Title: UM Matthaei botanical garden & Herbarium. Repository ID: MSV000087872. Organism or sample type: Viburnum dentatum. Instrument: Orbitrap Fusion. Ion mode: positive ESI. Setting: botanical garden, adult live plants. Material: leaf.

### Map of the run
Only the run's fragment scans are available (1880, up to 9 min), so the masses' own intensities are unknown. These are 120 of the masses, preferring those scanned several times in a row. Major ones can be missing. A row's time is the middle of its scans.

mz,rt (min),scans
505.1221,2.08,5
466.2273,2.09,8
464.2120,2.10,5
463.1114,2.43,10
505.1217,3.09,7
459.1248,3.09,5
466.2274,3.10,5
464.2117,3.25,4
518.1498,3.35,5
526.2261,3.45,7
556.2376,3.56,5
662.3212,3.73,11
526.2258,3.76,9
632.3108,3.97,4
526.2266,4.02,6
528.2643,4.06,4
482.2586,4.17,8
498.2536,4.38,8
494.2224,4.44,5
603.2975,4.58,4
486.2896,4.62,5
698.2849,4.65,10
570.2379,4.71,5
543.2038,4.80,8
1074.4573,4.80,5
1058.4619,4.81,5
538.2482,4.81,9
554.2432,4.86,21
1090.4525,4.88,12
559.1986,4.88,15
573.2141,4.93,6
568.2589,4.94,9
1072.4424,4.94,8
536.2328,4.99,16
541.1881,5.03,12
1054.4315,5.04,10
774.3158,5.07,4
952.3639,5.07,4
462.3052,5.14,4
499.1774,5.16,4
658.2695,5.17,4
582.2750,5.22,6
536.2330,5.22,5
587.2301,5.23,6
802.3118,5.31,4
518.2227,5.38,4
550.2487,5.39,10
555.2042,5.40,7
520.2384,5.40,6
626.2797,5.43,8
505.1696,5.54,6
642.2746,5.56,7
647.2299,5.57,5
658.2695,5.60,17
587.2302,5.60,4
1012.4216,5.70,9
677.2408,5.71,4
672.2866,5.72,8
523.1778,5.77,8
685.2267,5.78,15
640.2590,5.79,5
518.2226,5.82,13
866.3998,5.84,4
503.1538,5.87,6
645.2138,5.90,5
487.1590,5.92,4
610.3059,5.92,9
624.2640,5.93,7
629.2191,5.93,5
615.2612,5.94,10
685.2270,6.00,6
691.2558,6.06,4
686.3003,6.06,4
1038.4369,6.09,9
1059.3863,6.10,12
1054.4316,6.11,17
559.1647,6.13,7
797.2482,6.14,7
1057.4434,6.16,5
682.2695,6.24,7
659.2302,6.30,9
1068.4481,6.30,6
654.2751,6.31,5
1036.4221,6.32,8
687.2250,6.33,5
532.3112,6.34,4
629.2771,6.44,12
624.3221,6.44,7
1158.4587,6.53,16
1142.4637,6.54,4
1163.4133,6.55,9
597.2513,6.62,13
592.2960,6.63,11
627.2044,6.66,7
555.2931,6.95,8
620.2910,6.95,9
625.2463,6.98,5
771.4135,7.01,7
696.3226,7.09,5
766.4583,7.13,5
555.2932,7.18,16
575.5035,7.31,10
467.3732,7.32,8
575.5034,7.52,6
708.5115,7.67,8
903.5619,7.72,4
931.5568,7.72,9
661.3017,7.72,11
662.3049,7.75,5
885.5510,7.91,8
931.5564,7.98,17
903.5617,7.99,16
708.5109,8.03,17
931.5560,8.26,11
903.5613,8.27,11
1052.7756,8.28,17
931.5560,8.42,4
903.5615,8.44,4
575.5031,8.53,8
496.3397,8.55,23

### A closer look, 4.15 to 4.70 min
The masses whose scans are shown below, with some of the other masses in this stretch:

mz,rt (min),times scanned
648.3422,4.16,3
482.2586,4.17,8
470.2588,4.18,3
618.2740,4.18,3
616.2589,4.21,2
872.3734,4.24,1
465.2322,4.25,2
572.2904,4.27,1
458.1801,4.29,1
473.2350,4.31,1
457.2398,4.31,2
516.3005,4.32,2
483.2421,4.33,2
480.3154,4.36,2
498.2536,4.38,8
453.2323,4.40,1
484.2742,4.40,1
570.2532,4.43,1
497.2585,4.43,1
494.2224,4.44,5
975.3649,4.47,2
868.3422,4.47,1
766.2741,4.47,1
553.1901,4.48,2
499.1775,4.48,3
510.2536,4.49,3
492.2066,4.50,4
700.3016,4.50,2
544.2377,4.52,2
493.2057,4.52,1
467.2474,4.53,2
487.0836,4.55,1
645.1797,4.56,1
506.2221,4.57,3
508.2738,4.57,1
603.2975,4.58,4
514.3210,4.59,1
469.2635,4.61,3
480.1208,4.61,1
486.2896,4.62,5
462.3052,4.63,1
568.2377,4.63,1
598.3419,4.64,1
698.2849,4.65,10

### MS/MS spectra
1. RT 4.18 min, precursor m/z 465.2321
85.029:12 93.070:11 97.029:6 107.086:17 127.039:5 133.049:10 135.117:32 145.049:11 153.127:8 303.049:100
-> Tentative composition C21H37O11+. Much of the strong signal is not assigned to this ion.

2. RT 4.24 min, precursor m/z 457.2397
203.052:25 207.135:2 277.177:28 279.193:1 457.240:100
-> Likely formula C21H38O9 ([M+Na]+, ion C21H38NaO9+). Estimated probability 0.99. Likely class: Prenol lipids.
Peak assignments: 203.052: C6H12NaO6+; 207.135: C11H20NaO2+; 277.177: C15H26NaO3+; 279.193: C15H28NaO3+; 457.240: C21H38NaO9+ (precursor)

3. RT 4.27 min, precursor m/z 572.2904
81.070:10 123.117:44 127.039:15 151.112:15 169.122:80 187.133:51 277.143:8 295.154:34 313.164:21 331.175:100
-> Tentative composition C24H46NO14+. Another ion of the same compound would help confirm this. Estimated probability 0.77.
Peak assignments: 81.070: C6H9+; 123.117: C9H15+; 127.039: C6H7O3+; 151.112: C10H15O+; 169.122: C10H17O2+; 187.133: C10H19O3+; 277.143: C16H21O4+; 295.154: C16H23O5+; 313.164: C16H25O6+; 331.175: C16H27O7+

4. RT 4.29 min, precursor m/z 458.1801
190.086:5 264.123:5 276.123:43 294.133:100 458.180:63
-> Tentative composition C24H28NO8+. Another ion of the same compound would help confirm this. Estimated probability 0.74.
Peak assignments: 190.086: C11H12NO2+; 264.123: C14H18NO4+; 276.123: C15H18NO4+; 294.133: C15H20NO5+; 458.180: C24H28NO8+ (precursor)

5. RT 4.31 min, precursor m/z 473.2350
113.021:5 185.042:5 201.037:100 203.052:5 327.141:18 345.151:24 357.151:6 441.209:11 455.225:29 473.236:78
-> Likely formula C21H38O10 ([M+Na]+, ion C21H38NaO10+). Estimated probability 0.97.
Peak assignments: 113.021: C3H6NaO3+; 185.042: C6H10NaO5+; 201.037: C6H10NaO6+; 203.052: C6H12NaO6+; 327.141: C14H24NaO7+; 345.151: C14H26NaO8+; 357.151: C15H26NaO8+; 441.209: C20H34NaO9+ (CH4O lost); 455.225: C21H36NaO9+ (H2O lost); 473.236: C21H38NaO10+ (precursor)

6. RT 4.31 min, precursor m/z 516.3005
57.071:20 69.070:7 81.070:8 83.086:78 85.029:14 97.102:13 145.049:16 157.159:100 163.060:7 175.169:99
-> Likely formula C22H42O12 ([M+NH4]+, ion C22H46NO12+). Estimated probability 0.97. Likely class: Fatty Acyls.
Peak assignments: 57.071: C4H9+; 69.070: C5H9+; 81.070: C6H9+; 83.086: C6H11+; 85.029: C4H5O2+; 97.102: C7H13+; 145.049: C6H9O4+; 157.159: C10H21O+; 163.060: C6H11O5+; 175.169: C10H23O2+

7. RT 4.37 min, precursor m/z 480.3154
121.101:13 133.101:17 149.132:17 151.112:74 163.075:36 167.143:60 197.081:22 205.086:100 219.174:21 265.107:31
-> Likely formula C23H42O9 ([M+NH4]+, ion C23H46NO9+). This scan alone may not settle the call. Estimated probability 0.79.
Peak assignments: 121.101: C9H13+; 133.101: C10H13+; 149.132: C11H17+; 151.112: C10H15O+; 163.075: C10H11O2+; 167.143: C11H19O+; 197.081: C10H13O4+; 205.086: C12H13O3+; 219.174: C15H23O+

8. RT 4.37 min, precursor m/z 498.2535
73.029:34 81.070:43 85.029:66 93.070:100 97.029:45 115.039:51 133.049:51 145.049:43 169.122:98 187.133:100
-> Level 3: related to the [M+NH4]+ ion of [(1S,5R)-6,6-Dimethylbicyclo[3.1.1]hept-2-en-2-yl]methyl 6-O-alpha-L-arabinopyranosyl-beta-D-glucopyranoside, CC1(C)C2CC=C(COC3OC(COC4OCC(O)C(O)C4O)C(O)C(O)C3O)C1C2, with +H2O2 (+34.0055 Da). So [M+NH4]+ of C21H36O12. The scaffold is a hypothesis.
Peak assignments: 73.029: C3H5O2+; 85.029: C4H5O2+; 93.070: C7H9+; 97.029: C5H5O2+; 115.039: C5H7O3+; 133.049: C5H9O4+; 145.049: C6H9O4+; 169.122: C10H17O2+; 187.133: C10H19O3+

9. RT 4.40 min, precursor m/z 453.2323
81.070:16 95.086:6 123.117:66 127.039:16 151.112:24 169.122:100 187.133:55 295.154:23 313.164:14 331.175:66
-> Likely formula C20H36O11 ([M+H]+, ion C20H37O11+). Estimated probability 0.98. Likely class: Saccharolipids.
Peak assignments: 81.070: C6H9+; 95.086: C7H11+; 123.117: C9H15+; 127.039: C6H7O3+; 151.112: C10H15O+; 169.122: C10H17O2+; 187.133: C10H19O3+; 331.175: C16H27O7+

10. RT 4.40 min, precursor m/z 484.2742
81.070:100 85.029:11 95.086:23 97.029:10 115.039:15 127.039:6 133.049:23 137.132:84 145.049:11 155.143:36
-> Level 3: related to the [M+NH4]+ ion of Linalyl beta-vicianoside, C=CC(C)(CCC=C(C)C)OC1OC(COC2OCC(O)C(O)C2O)C(O)C(O)C1O, with +H2O (+18.0106 Da). Ion formula C21H42NO11+. The link is tentative.
Peak assignments: 81.070: C6H9+; 85.029: C4H5O2+; 95.086: C7H11+; 97.029: C5H5O2+; 115.039: C5H7O3+; 127.039: C6H7O3+; 133.049: C5H9O4+; 137.132: C10H17+; 145.049: C6H9O4+; 155.143: C10H19O+

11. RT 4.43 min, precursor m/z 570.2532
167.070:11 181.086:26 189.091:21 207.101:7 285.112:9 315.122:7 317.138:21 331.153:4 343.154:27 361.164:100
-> Tentatively COc1cc(C2Oc3c(OC)cc(CCCO)cc3C2COC2OC(CO)C(O)C(O)C2O)cc(OC)c1O or a related isomer (C27H36O12, [M+NH4]+). Estimated probability 0.52. Likely class: 2-arylbenzofuran flavonoids.
Peak assignments: 167.070: C9H11O3+; 181.086: C10H13O3+; 189.091: C12H13O2+; 207.101: C12H15O3+; 285.112: C17H17O4+; 315.122: C18H19O5+; 317.138: C18H21O5+; 331.153: C19H23O5+; 343.154: C20H23O5+; 361.164: C20H25O6+

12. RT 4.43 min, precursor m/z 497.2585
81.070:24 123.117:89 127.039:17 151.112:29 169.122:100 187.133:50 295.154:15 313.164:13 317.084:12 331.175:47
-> Likely formula C22H40O12 ([M+H]+, ion C22H41O12+). Estimated probability 0.91.
Ranked candidates for C22H40O12 [M+H]+: CC(=CCCC(C)CCO)C(=O)OCC1OC(OCC(O)C(O)C(O)C(C)O)C(O)C(O)C1O (in silico) (0.13); not listed (0.87)
Peak assignments: 81.070: C6H9+; 123.117: C9H15+; 127.039: C6H7O3+; 151.112: C10H15O+; 169.122: C10H17O2+; 187.133: C10H19O3+; 331.175: C16H27O7+

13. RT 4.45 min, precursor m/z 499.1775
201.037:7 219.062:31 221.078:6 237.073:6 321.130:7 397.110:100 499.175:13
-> Likely formula C21H32O12 ([M+Na]+, ion C21H32NaO12+). Estimated probability 1.00. Likely class: Prenol lipids.
Ranked candidates for C21H32O12 [M+Na]+: CC(C)CC(=O)OC1OC=C(COC2OC(CO)C(O)C(=O)C2O)C2CC(O)C(O)(CO)C12 (in silico) (0.08); Kanokoside A, CC(C)CC(=O)OC1OC=C(COC2OC(CO)C(O)C(O)C2O)C2C3OC3C(O)(CO)C12 (0.03); not listed (0.89)
Peak assignments: 201.037: C6H10NaO6+; 219.062: C10H12NaO4+; 221.078: C10H14NaO4+; 237.073: C10H14NaO5+; 321.130: C15H22NaO6+; 397.110: C16H22NaO10+; 499.175: C21H32NaO12+ (precursor)

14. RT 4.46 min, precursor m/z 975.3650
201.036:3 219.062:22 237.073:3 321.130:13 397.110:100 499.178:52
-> Elutes with scan 13, and together they fit one molecule, C21H32O12, as [M+Na]+ there and [2M+Na]+ here. That would make the ion C42H64NaO24+.
Peak assignments: 219.062: C10H12NaO4+; 321.130: C15H22NaO6+; 397.110: C16H22NaO10+; 499.178: C21H32NaO12+

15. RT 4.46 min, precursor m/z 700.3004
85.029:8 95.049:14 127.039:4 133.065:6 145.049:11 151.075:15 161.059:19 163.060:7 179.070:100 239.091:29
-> Likely formula C29H46O18 ([M+NH4]+, ion C29H50NO18+). Estimated probability 0.99. Likely class: Prenol lipids.
Peak assignments: 85.029: C4H5O2+; 95.049: C6H7O+; 127.039: C6H7O3+; 133.065: C9H9O+; 145.049: C6H9O4+; 151.075: C9H11O2+; 163.060: C6H11O5+; 239.091: C12H15O5+

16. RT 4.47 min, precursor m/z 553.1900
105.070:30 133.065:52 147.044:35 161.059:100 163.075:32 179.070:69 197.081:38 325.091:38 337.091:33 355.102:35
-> Ion formula C26H33O13+; adduct and structure open. Estimated probability 1.00.
Peak assignments: 105.070: C8H9+; 133.065: C9H9O+; 147.044: C9H7O2+; 163.075: C10H11O2+; 197.081: C10H13O4+; 325.091: C15H17O8+; 337.091: C16H17O8+; 355.102: C16H19O9+

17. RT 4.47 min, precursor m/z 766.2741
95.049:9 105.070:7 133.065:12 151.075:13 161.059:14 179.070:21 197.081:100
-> Tentative composition C32H48NO20+. Estimated probability 0.64.
Peak assignments: 95.049: C6H7O+; 105.070: C8H9+; 133.065: C9H9O+; 151.075: C9H11O2+; 197.081: C10H13O4+

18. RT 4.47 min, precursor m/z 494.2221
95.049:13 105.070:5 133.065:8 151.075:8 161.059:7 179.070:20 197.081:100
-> Appears at about the same time as scan 13, and the two masses fit one molecule, C21H32O12, as [M+Na]+ there and [M+NH4]+ here. That would make the ion C21H36NO12+.
Peak assignments: 95.049: C6H7O+; 105.070: C8H9+; 133.065: C9H9O+; 151.075: C9H11O2+; 197.081: C10H13O4+

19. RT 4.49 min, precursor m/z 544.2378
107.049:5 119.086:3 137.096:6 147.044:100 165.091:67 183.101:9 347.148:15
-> Likely formula C25H34O12 ([M+NH4]+, ion C25H38NO12+). Estimated probability 1.00.
Peak assignments: 107.049: C7H7O+; 137.096: C9H13O+; 147.044: C9H7O2+; 165.091: C10H13O2+; 183.101: C10H15O3+; 347.148: C19H23O6+

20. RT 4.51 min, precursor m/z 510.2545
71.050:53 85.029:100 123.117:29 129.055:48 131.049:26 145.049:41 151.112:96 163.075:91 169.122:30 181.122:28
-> Likely formula C22H36O12 ([M+NH4]+, ion C22H40NO12+). Estimated probability 0.80.
Peak assignments: 71.050: C4H7O+; 85.029: C4H5O2+; 123.117: C9H15+; 129.055: C6H9O3+; 131.049: C9H7O+; 145.049: C6H9O4+; 151.112: C10H15O+; 163.075: C10H11O2+; 169.122: C10H17O2+; 181.122: C11H17O2+

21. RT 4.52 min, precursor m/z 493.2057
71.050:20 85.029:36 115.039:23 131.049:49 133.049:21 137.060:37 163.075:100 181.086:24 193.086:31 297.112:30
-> Likely formula C25H32O10 ([M+H]+, ion C25H33O10+). Estimated probability 0.80.
Peak assignments: 71.050: C4H7O+; 85.029: C4H5O2+; 115.039: C5H7O3+; 131.049: C9H7O+; 133.049: C5H9O4+; 137.060: C8H9O2+; 163.075: C10H11O2+; 181.086: C10H13O3+; 193.086: C11H13O3+; 297.112: C18H17O4+

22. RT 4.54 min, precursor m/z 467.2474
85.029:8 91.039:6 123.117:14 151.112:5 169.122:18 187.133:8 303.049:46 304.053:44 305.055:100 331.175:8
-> Likely formula C21H38O11 ([M+H]+, ion C21H39O11+). Much of the strong signal is not assigned to this ion.

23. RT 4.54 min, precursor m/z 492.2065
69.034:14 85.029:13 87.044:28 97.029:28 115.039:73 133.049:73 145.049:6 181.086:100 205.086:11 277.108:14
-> Tentatively C=CCc1cc(OC)c(O)c(OC2OC(COC3OCC(O)(CO)C3O)C(O)C(O)C2O)c1 or a related isomer (C21H30O12, [M+NH4]+). Estimated probability 0.52.
Peak assignments: 69.034: C4H5O+; 85.029: C4H5O2+; 87.044: C4H7O2+; 97.029: C5H5O2+; 115.039: C5H7O3+; 133.049: C5H9O4+; 145.049: C6H9O4+; 181.086: C10H13O3+; 205.086: C12H13O3+

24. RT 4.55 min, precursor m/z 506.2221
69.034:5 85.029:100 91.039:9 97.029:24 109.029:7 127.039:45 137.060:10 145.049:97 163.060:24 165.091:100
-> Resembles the [M+NH4]+ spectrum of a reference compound (C=CCc1ccc(OC2OC(COC3OC(CO)C(O)C(O)C3O)C(O)C(O)C2O)c(O)c1, m/z 492.2076); the precursor differs by +CH2. Likely C22H32O12, observed as [M+NH4]+. Probably one more CH2 (methylated form or homolog); the site is not known.
Peak assignments: 69.034: C4H5O+; 85.029: C4H5O2+; 91.039: C3H7O3+; 97.029: C5H5O2+; 109.029: C6H5O2+; 127.039: C6H7O3+; 137.060: C8H9O2+; 145.049: C6H9O4+; 163.060: C6H11O5+; 165.091: C10H13O2+

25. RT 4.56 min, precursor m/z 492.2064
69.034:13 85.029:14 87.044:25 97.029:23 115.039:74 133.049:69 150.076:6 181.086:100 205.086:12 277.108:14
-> Tentatively C=CCc1cc(OC)c(O)c(OC2OC(COC3OCC(O)(CO)C3O)C(O)C(O)C2O)c1 or a related isomer (C21H30O12, [M+NH4]+). Estimated probability 0.52.
Peak assignments: 69.034: C4H5O+; 85.029: C4H5O2+; 87.044: C4H7O2+; 97.029: C5H5O2+; 115.039: C5H7O3+; 133.049: C5H9O4+; 150.076: C5H12NO4+; 181.086: C10H13O3+; 205.086: C12H13O3+

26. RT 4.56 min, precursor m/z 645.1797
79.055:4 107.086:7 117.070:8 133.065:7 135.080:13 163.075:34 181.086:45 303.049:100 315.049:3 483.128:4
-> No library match. No formula scored well. Fragments with one fitting formula: 135.080 C9H11O+, 117.070 C9H9+, 107.086 C8H11+.

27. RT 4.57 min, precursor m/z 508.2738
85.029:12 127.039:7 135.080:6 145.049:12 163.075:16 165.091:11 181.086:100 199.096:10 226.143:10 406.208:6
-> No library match. No formula scored well. Fragments with one fitting formula: 135.080 C9H11O+, 127.039 C6H7O3+, 85.029 C4H5O2+.

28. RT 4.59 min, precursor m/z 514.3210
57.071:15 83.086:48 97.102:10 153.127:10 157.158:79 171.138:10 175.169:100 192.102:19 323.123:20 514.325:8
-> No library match. Formula candidates: C23H48NO11+, score 0.57. The first would be C23H44O11 as [M+NH4]+. Assuming C23H48NO11+: fragment formulas: 192.102 C11H14NO2+, 175.169 C10H23O2+, 171.138 C10H19O2+, 157.158 C10H21O+, 153.127 C10H17O+, 97.102 C7H13+, 83.086 C6H11+, 57.071 C4H9+.

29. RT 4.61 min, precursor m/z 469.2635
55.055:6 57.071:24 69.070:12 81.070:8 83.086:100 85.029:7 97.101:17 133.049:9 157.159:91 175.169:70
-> Ion formula C21H41O11+; adduct and structure open. Estimated probability 0.99. Likely class: Fatty Acyls.
Peak assignments: 55.055: C4H7+; 57.071: C4H9+; 69.070: C5H9+; 81.070: C6H9+; 83.086: C6H11+; 85.029: C4H5O2+; 97.101: C7H13+; 133.049: C5H9O4+; 157.159: C10H21O+; 175.169: C10H23O2+

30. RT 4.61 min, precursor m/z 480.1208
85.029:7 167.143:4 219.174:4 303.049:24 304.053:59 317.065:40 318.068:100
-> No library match. No formula scored well. Losses from the precursor: C6H10O5 to 318.068. Fragments with one fitting formula: 85.029 C4H5O2+.

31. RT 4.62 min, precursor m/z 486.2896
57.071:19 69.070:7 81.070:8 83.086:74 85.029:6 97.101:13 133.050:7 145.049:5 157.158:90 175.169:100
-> Likely formula C21H40O11 ([M+NH4]+, ion C21H44NO11+). Estimated probability 0.98. Likely class: Fatty Acyls.
Peak assignments: 57.071: C4H9+; 69.070: C5H9+; 81.070: C6H9+; 83.086: C6H11+; 85.029: C4H5O2+; 97.101: C7H13+; 133.050: C5H9O4+; 145.049: C6H9O4+; 157.158: C10H21O+; 175.169: C10H23O2+

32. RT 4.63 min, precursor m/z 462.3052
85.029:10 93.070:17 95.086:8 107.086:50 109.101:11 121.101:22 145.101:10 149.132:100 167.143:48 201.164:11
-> Likely formula C23H40O8 ([M+NH4]+, ion C23H44NO8+). Estimated probability 0.83.
Peak assignments: 85.029: C4H5O2+; 93.070: C7H9+; 95.086: C7H11+; 107.086: C8H11+; 109.101: C8H13+; 121.101: C9H13+; 145.101: C11H13+; 149.132: C11H17+; 167.143: C11H19O+; 201.164: C15H21+

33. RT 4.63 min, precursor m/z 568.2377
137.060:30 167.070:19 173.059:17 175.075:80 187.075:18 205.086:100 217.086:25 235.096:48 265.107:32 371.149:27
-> Tentatively Isoeucommin A, COc1cc(C2OCC3C(c4cc(OC)c(O)c(OC)c4)OCC23)ccc1OC1OC(CO)C(O)C(O)C1O or a related isomer (C27H34O12, [M+NH4]+). Estimated probability 0.52.
Ranked candidates for C27H34O12 [M+NH4]+: Isoeucommin A, COc1cc(C2OCC3C(c4cc(OC)c(O)c(OC)c4)OCC23)ccc1OC1OC(CO)C(O)C(O)C1O (0.26); Eucommin A, COc1cc(C2OCC3C(c4cc(OC)c(OC5OC(CO)C(O)C(O)C5O)c(OC)c4)OCC23)ccc1O (0.11); not listed (0.63)
Peak assignments: 137.060: C8H9O2+; 167.070: C9H11O3+; 173.059: C11H9O2+; 175.075: C11H11O2+; 187.075: C12H11O2+; 205.086: C12H13O3+; 217.086: C13H13O3+; 235.096: C13H15O4+; 265.107: C14H17O5+; 371.149: C21H23O6+

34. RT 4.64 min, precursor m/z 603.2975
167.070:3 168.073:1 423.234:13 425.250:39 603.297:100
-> Likely formula C27H48O13 ([M+Na]+, ion C27H48NaO13+). This scan alone may not settle the call. Estimated probability 0.91.
Ranked candidates for C27H48O13 [M+Na]+: C=CC(C)(CCC=C(C)CCC(OC1OC(CO)C(O)C(O)C1O)C(C)(C)O)OC1OC(CO)C(O)C(O)C1O (in silico) (0.11); C=CC(C)(CCC=C(C)CCC(O)C(C)(C)OC1OC(CO)C(O)C(O)C1O)OC1OC(CO)C(O)C(O)C1O (in silico) (0.04); not listed (0.85)
Peak assignments: 167.070: C9H11O3+; 423.234: C21H36NaO7+; 425.250: C21H38NaO7+; 603.297: C27H48NaO13+ (precursor)

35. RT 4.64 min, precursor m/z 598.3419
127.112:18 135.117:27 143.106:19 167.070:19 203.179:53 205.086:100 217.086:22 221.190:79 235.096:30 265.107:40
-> Appears at about the same time as scan 34, and the two masses fit one molecule, C27H48O13, as [M+Na]+ there and [M+NH4]+ here. The ion is then C27H52NO13+.
Peak assignments: 127.112: C8H15O+; 135.117: C10H15+; 143.106: C8H15O2+; 167.070: C9H11O3+; 203.179: C15H23+; 205.086: C12H13O3+; 217.086: C13H13O3+; 221.190: C15H25O+; 235.096: C13H15O4+; 265.107: C14H17O5+

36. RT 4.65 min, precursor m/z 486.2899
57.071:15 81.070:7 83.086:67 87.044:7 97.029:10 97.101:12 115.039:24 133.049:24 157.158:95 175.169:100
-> Likely formula C21H40O11 ([M+NH4]+, ion C21H44NO11+). Estimated probability 0.98. Likely class: Fatty Acyls.
Peak assignments: 57.071: C4H9+; 81.070: C6H9+; 83.086: C6H11+; 87.044: C4H7O2+; 97.029: C5H5O2+; 97.101: C7H13+; 115.039: C5H7O3+; 133.049: C5H9O4+; 157.158: C10H21O+; 175.169: C10H23O2+

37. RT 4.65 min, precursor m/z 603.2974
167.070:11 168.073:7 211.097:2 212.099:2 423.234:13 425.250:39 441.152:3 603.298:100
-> Likely formula C27H48O13 ([M+Na]+, ion C27H48NaO13+). This scan alone may not settle the call. Estimated probability 0.91.
Ranked candidates for C27H48O13 [M+Na]+: C=CC(C)(CCC=C(C)CCC(OC1OC(CO)C(O)C(O)C1O)C(C)(C)O)OC1OC(CO)C(O)C(O)C1O (in silico) (0.11); C=CC(C)(CCC=C(C)CCC(O)C(C)(C)OC1OC(CO)C(O)C(O)C1O)OC1OC(CO)C(O)C(O)C1O (in silico) (0.04); not listed (0.85)
Peak assignments: 167.070: C9H11O3+; 211.097: C11H15O4+; 423.234: C21H36NaO7+; 425.250: C21H38NaO7+; 603.298: C27H48NaO13+ (precursor)

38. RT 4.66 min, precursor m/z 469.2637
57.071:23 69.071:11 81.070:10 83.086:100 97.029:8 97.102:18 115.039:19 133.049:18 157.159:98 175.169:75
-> Comes out with scan 31, and the two masses fit one molecule, C21H40O11, as [M+NH4]+ there and [M+H]+ here. So this ion is probably C21H41O11+.
Peak assignments: 57.071: C4H9+; 69.071: C5H9+; 81.070: C6H9+; 83.086: C6H11+; 97.029: C5H5O2+; 97.102: C7H13+; 115.039: C5H7O3+; 133.049: C5H9O4+; 157.159: C10H21O+; 175.169: C10H23O2+

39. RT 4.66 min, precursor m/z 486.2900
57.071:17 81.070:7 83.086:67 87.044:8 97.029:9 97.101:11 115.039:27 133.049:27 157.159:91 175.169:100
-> Likely formula C21H40O11 ([M+NH4]+, ion C21H44NO11+). Estimated probability 0.98. Likely class: Fatty Acyls.
Peak assignments: 57.071: C4H9+; 81.070: C6H9+; 83.086: C6H11+; 87.044: C4H7O2+; 97.029: C5H5O2+; 97.101: C7H13+; 115.039: C5H7O3+; 133.049: C5H9O4+; 157.159: C10H21O+; 175.169: C10H23O2+

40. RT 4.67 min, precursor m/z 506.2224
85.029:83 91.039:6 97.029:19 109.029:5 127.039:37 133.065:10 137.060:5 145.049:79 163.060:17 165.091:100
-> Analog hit: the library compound | C=CCc1ccc(OC2OC(COC3OC(CO)C(O)C(O)C3O)C(O)C(O)C2O)c(O)c1 | [M+NH4]+ | delta +14.0157 | +CH2. That gives C22H32O12 ([M+NH4]+). Reads as one more CH2 (methylated form or homolog). The scaffold is a hypothesis.
Peak assignments: 85.029: C4H5O2+; 91.039: C3H7O3+; 97.029: C5H5O2+; 109.029: C6H5O2+; 127.039: C6H7O3+; 133.065: C9H9O+; 137.060: C8H9O2+; 145.049: C6H9O4+; 163.060: C6H11O5+; 165.091: C10H13O2+

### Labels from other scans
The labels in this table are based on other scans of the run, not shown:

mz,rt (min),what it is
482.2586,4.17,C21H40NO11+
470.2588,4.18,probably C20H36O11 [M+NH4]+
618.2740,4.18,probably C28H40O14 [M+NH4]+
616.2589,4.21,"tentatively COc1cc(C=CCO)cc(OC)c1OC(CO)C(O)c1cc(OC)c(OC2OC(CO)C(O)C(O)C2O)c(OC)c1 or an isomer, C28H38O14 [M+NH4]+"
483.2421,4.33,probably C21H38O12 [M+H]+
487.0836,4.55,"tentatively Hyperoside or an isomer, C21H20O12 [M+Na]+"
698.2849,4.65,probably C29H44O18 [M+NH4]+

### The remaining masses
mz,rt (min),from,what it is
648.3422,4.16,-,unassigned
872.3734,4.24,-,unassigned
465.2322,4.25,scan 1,tentatively C21H37O11+ (the spectrum may be mixed)
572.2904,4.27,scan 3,tentatively C24H46NO14+
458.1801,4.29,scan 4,tentatively C24H28NO8+
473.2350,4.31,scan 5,probably C21H38O10 [M+Na]+
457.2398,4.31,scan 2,probably C21H38O9 [M+Na]+
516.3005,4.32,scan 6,probably C22H42O12 [M+NH4]+
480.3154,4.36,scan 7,probably C23H42O9 [M+NH4]+
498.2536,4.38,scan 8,probably C21H36O12 [M+NH4]+
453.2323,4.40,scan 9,probably C20H36O11 [M+H]+
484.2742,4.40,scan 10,C21H42NO11+
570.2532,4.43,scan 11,"tentatively COc1cc(C2Oc3c(OC)cc(CCCO)cc3C2COC2OC(CO)C(O)C(O)C2O)cc(OC)c1O or an isomer, C27H36O12 [M+NH4]+"
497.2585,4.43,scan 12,probably C22H40O12 [M+H]+
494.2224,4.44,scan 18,probably C21H32O12 [M+NH4]+
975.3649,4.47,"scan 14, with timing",probably [2M+Na]+ of the molecule that gives 494.2224 (C21H32O12)
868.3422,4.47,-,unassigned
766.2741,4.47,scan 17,tentatively C32H48NO20+
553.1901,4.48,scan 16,C26H33O13+
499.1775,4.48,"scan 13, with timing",probably [M+Na]+ of the molecule that gives 494.2224 (C21H32O12)
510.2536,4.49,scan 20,probably C22H36O12 [M+NH4]+
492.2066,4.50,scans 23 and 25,"tentatively C=CCc1cc(OC)c(O)c(OC2OC(COC3OCC(O)(CO)C3O)C(O)C(O)C2O)c1 or an isomer, C21H30O12 [M+NH4]+"
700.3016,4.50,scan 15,probably C29H46O18 [M+NH4]+
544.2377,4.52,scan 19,probably C25H34O12 [M+NH4]+
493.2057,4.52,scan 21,probably C25H32O10 [M+H]+
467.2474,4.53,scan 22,probably C21H38O11 [M+H]+ (the spectrum may be mixed)
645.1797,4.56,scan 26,unassigned
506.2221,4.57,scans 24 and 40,probably C22H32O12 [M+NH4]+
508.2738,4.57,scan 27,unassigned
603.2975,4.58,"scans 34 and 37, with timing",probably [M+Na]+ of the molecule that gives 598.3419 (C27H48O13)
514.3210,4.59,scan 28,unassigned
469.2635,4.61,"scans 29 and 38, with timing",probably [M+H]+ of the molecule that gives 486.2896 (C21H40O11)
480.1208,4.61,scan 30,unassigned
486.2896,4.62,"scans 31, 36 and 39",probably C21H40O11 [M+NH4]+
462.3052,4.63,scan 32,probably C23H40O8 [M+NH4]+
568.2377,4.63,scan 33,"tentatively Isoeucommin A or an isomer, C27H34O12 [M+NH4]+"
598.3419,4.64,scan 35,probably C27H48O13 [M+NH4]+

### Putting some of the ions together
- At 4.44 min, 3 masses probably come from one molecule, C21H32O12: 494.2224 [M+NH4]+, 499.1775 [M+Na]+ and 975.3649 [2M+Na]+.
- At 4.62 min, 2 masses probably come from one molecule, C21H40O11: 486.2896 [M+NH4]+ and 469.2635 [M+H]+.
- At 4.64 min, 2 masses probably come from one molecule, C27H48O13: 598.3419 [M+NH4]+ and 603.2975 [M+Na]+.